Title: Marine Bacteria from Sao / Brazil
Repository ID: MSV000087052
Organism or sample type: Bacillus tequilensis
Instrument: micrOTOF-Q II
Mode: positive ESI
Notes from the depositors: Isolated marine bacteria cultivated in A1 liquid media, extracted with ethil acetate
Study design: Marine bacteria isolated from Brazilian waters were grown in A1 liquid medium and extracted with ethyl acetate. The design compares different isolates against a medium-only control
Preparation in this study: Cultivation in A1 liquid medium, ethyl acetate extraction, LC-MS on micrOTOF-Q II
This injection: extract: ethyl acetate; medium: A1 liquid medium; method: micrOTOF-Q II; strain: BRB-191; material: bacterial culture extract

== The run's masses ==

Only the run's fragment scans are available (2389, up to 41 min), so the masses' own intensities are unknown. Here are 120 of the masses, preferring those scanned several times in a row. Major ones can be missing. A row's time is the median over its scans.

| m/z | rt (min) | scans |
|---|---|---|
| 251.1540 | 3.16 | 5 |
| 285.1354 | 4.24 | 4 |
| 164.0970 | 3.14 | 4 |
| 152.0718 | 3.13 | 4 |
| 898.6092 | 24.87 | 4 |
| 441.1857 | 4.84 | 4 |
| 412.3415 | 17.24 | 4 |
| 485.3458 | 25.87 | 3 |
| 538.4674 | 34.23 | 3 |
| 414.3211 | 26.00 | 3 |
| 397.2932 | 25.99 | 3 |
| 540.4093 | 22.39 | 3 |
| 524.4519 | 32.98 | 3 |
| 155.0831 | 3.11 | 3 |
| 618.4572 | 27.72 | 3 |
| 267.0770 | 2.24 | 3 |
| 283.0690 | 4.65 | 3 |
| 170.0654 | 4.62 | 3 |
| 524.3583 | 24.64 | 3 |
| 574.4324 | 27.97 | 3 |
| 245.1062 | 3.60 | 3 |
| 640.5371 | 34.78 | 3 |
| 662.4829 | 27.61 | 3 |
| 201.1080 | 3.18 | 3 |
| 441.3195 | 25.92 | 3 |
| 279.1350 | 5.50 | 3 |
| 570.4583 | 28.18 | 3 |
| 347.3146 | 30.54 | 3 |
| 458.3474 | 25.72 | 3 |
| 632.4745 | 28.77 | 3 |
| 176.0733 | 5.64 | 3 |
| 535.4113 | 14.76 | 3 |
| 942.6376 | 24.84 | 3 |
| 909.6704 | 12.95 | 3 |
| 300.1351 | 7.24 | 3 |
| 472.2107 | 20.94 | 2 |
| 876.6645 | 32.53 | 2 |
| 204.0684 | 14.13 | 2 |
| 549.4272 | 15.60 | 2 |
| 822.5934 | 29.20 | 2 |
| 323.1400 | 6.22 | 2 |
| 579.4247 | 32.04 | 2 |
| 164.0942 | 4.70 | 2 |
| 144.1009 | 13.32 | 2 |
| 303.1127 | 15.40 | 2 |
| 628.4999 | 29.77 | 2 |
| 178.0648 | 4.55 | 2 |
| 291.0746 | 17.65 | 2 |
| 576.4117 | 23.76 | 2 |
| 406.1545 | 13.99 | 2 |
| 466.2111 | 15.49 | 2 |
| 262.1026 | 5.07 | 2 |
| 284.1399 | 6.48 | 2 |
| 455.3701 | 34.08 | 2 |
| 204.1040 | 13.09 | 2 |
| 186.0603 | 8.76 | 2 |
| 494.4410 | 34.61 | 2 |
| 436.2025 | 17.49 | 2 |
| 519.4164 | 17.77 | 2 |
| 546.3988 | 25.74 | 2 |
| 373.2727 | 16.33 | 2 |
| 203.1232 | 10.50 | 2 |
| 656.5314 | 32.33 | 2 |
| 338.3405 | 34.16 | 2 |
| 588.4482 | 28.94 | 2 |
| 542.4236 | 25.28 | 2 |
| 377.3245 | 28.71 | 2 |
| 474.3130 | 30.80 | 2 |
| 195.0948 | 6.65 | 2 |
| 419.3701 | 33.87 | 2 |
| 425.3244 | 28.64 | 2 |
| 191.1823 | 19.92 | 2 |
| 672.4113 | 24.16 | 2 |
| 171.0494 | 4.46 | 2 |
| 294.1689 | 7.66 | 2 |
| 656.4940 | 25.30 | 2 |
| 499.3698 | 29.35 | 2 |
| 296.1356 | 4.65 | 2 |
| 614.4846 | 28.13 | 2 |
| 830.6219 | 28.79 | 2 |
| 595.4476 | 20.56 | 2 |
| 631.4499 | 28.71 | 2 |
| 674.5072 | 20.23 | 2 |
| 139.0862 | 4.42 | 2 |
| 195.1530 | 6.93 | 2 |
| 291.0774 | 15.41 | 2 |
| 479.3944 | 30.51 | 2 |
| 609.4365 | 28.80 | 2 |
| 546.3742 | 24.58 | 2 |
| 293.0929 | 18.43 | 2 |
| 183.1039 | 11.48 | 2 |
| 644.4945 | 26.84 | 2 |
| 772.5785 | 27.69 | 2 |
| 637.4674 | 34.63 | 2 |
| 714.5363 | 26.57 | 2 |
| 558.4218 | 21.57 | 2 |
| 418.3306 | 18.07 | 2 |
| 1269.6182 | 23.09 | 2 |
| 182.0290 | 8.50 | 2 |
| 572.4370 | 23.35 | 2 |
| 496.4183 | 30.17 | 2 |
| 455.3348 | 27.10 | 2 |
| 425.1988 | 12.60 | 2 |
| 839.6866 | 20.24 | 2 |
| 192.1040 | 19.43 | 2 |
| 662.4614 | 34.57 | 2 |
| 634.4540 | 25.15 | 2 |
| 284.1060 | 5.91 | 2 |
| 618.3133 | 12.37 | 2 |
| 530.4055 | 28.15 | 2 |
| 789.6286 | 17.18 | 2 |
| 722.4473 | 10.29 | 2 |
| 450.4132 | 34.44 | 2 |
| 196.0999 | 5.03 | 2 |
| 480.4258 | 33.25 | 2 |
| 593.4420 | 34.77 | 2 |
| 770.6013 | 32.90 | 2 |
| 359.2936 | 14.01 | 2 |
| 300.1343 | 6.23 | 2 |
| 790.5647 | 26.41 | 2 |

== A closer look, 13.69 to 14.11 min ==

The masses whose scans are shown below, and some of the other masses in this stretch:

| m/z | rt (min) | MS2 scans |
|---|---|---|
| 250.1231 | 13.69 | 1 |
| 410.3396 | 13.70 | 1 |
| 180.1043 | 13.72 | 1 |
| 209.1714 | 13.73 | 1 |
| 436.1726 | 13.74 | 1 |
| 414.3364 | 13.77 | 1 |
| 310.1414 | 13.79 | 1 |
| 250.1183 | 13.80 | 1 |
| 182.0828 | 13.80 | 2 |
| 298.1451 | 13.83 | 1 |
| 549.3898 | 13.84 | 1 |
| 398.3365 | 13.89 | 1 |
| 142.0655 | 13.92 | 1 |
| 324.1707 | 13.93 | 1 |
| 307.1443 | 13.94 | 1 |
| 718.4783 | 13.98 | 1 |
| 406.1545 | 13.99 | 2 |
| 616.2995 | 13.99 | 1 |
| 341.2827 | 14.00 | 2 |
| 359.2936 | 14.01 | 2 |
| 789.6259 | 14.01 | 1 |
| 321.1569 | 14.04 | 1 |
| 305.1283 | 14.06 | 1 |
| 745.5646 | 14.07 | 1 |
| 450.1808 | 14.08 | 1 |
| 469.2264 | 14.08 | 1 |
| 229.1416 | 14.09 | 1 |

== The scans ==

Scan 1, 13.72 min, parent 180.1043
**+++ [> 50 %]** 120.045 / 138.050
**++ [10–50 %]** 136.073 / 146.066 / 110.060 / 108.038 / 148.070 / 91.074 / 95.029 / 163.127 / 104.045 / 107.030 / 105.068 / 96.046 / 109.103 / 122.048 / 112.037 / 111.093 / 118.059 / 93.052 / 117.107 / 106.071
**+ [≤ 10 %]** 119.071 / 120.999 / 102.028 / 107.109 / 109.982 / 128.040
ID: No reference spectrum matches. No formula scored well. By mass alone: 91.074 C4H11O2+.

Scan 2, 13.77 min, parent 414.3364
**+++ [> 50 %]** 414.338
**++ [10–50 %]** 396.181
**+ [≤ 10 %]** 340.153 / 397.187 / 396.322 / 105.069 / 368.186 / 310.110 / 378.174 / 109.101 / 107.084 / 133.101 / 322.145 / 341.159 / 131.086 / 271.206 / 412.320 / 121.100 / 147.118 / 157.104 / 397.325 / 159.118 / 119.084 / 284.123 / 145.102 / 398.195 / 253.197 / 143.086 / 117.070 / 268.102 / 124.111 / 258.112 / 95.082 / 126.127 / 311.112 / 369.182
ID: Tentative composition C27H44NO2+.

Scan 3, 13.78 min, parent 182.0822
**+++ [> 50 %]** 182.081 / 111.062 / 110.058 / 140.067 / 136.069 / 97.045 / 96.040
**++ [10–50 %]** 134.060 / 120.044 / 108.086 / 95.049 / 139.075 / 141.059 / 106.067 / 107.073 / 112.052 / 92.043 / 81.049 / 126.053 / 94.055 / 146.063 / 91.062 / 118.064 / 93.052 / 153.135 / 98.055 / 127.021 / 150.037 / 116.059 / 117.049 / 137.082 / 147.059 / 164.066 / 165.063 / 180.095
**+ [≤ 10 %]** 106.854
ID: Tentative composition C9H12NO3+. Some main peaks are unassigned, so the spectrum may be mixed.

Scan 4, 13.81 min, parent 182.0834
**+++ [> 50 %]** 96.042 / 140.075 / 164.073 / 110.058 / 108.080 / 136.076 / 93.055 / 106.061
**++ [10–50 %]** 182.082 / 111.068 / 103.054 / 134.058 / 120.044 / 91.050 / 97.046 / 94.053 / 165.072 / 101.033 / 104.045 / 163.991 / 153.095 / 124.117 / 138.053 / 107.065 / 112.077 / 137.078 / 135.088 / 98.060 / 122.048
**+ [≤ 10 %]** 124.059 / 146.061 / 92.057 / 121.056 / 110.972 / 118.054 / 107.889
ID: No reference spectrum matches. No formula scored well. Neutral losses: H2O to 164.073, CH2O2 to 136.076. By mass alone: 112.077 C6H10NO+.

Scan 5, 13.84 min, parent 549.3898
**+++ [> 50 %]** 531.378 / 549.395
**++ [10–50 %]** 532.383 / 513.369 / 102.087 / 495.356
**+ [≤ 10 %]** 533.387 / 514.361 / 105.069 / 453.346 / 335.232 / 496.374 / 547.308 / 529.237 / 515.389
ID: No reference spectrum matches. Formula candidates: C31H53N2O6+, score 0.69. Top candidate: [M+H]+ of C31H52N2O6. If C31H53N2O6+: assigned ions: 531.378 C31H51N2O5+, 513.369 C31H49N2O4+, 495.356 C31H47N2O3+, 453.346 C29H45N2O2+, 335.232 C19H31N2O3+, 105.069 C8H9+. Neutral losses: H2O to 531.378, 2 H2O to 513.369, 3 H2O to 495.356.

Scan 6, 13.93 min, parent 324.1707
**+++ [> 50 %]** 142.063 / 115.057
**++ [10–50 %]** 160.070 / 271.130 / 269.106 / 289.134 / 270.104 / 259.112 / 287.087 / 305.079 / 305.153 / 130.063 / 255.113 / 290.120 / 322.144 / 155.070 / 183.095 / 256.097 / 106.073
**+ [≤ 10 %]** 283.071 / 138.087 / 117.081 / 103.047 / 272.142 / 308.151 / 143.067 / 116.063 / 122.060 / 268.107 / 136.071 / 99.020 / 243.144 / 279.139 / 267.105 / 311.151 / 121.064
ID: Tentative composition C19H22N3O2+. Some main peaks are unassigned, so the spectrum may be mixed.

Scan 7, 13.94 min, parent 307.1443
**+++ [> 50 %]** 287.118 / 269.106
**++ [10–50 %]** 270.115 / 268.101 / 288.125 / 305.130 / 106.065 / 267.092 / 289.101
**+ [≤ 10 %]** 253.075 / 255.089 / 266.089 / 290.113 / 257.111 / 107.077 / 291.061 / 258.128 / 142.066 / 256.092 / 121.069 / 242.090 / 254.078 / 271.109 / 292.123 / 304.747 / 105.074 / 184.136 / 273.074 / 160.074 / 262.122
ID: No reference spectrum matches. Formula candidates: C19H19N2O2+, score 0.58. Top candidate: [M+H]+ of C19H18N2O2. If C19H19N2O2+: assigned ions: 290.113 C19H16NO2+, 255.089 C18H11N2+, 142.066 C10H8N+, 106.065 C7H8N+.

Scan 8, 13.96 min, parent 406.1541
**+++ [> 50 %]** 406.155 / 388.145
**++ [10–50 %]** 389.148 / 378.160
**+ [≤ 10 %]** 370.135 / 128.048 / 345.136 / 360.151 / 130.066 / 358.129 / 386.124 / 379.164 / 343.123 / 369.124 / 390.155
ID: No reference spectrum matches. Formula candidates: C26H20N3O2+, score 0.76. Top candidate: [M+H]+ of C26H19N3O2. If C26H20N3O2+: fragment formulas: 388.145 C26H18N3O+, 378.160 C25H20N3O+, 370.135 C26H16N3+, 360.151 C25H18N3+, 345.136 C25H17N2+, 130.066 C9H8N+, 128.048 C9H6N+. Neutral losses: CO to 378.160.

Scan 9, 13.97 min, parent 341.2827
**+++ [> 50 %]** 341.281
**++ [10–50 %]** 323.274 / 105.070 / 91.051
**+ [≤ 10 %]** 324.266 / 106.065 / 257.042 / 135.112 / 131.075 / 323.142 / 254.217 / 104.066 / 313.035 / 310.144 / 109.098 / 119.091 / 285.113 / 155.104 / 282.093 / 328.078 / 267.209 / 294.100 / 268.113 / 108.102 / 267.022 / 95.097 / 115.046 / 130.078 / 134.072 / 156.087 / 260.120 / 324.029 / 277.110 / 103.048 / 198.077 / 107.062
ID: Tentative composition C24H37O+. This ion alone may not settle the call.
Peak assignments: 341.281 C24H37O+ precursor; 323.274 C24H35+ loss of H2O; 267.209 C20H27+ loss of C4H10O; 105.070 C8H9+

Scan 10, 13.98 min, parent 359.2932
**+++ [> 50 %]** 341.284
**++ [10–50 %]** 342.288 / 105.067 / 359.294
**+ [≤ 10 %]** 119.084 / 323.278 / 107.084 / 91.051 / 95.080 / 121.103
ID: Composition C24H39O2+; not identified further.
Peak assignments: 359.294 C24H39O2+ precursor; 341.284 C24H37O+ loss of H2O; 119.084 C9H11+; 107.084 C8H11+

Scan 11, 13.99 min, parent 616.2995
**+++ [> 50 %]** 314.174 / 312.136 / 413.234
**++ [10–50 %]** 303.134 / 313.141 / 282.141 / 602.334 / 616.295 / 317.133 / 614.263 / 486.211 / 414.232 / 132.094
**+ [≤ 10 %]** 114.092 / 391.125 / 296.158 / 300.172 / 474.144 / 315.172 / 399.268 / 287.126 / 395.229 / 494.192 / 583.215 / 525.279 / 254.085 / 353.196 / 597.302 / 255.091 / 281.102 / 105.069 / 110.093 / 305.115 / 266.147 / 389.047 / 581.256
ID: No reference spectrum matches. Formula candidates: C29H46NO13+, score 0.13. By mass alone: 114.092 C6H12NO+.

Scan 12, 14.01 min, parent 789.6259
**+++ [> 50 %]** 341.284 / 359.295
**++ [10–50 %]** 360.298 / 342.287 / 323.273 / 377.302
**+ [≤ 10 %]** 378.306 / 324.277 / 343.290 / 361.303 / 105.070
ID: Tentative composition C48H85O8+. Likely class: Steroids and steroid derivatives.
Ranked candidates for C24H42O4 [2M+H]+: 5beta-Cholane-3alpha,7alpha,12alpha,24-tetrol, CC(CCCO)C1CCC2C3C(O)CC4CC(O)CCC4(C)C3CC(O)C12C, p=19%; CC(O)CC(C)C1CCC2C3C(O)CC4CC(O)CCC4(C)C3CC(O)C12C, p=3%; something else, p=78%
Peak assignments: 377.302 C24H41O3+; 359.295 C24H39O2+; 341.284 C24H37O+; 323.273 C24H35+

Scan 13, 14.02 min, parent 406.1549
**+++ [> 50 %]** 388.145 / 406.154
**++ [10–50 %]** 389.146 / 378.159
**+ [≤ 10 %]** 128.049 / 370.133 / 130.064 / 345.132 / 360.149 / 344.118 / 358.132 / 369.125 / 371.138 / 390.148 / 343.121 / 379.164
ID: Ion C16H18F2N9O2+; neutral C16H17F2N9O2, RDBE 12; structure open.
Peak assignments: 406.154 C16H18F2N9O2+ precursor; 388.145 C16H16F2N9O+ loss of H2O; 378.159 C15H18F2N9O+ loss of CO; 370.133 C16H14F2N9+ loss of 2 H2O; 360.149 C15H16F2N9+ loss of CH2O2; 344.118 C14H12F2N9+ loss of C2H6O2; 130.064 C9H8N+

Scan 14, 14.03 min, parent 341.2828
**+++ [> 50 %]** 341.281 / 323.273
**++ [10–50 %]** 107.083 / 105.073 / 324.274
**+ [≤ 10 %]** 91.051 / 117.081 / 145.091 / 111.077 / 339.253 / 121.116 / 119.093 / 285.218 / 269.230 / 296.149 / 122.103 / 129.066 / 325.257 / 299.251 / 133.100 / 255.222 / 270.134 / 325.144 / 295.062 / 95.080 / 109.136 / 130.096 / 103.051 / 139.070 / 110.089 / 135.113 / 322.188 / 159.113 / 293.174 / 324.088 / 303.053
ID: Composition C24H37O+; not identified further. This ion alone may not settle the call.

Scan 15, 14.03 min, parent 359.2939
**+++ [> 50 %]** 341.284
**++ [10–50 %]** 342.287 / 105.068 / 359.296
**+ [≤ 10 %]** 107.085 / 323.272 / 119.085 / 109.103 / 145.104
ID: Composition C24H39O2+; not identified further.
Peak assignments: 359.296 C24H39O2+ precursor; 341.284 C24H37O+ loss of H2O; 323.272 C24H35+ loss of 2 H2O; 119.085 C9H11+; 107.085 C8H11+; 105.068 C8H9+

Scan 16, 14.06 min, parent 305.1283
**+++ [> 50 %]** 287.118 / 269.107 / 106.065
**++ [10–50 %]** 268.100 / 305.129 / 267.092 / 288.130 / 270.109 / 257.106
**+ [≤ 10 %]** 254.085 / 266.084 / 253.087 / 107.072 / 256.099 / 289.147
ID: Tentative composition C19H17N2O2+.
Peak assignments: 305.129 C19H17N2O2+ precursor; 287.118 C19H15N2O+ loss of H2O; 269.107 C19H13N2+ loss of 2 H2O; 257.106 C18H13N2+ loss of CH4O2; 106.065 C7H8N+

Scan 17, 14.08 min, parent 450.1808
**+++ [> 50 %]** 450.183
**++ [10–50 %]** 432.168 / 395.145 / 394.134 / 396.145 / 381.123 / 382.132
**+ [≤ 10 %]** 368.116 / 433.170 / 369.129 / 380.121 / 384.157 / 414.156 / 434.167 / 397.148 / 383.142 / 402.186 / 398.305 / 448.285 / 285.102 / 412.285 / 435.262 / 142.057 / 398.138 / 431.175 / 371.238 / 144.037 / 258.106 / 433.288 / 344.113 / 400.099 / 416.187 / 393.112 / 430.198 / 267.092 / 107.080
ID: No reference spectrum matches. No formula scored well. Neutral losses: H2O to 432.168, 2 H2O to 414.156, 3 H2O to 396.145.

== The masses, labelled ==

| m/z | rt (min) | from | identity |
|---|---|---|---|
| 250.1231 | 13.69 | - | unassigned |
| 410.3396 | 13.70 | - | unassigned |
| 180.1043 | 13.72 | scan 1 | unassigned |
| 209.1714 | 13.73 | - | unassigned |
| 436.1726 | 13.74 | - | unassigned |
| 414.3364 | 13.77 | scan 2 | tentatively C27H44NO2+ |
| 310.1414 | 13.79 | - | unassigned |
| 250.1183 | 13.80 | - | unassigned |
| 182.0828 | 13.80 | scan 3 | tentatively C9H12NO3+ (the spectrum may be mixed) |
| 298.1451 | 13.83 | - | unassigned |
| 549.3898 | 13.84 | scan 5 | unassigned |
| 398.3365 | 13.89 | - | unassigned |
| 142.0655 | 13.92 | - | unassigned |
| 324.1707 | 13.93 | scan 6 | tentatively C19H22N3O2+ (the spectrum may be mixed) |
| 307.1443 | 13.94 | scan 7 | unassigned |
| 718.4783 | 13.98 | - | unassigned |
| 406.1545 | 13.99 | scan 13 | C16H18F2N9O2+ |
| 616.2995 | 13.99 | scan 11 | unassigned |
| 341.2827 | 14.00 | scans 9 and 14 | tentatively C24H37O+ |
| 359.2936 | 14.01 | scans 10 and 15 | C24H39O2+ |
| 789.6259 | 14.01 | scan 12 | tentatively C48H85O8+ |
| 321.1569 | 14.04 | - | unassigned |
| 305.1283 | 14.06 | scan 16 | tentatively C19H17N2O2+ |
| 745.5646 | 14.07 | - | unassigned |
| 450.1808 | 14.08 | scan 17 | unassigned |
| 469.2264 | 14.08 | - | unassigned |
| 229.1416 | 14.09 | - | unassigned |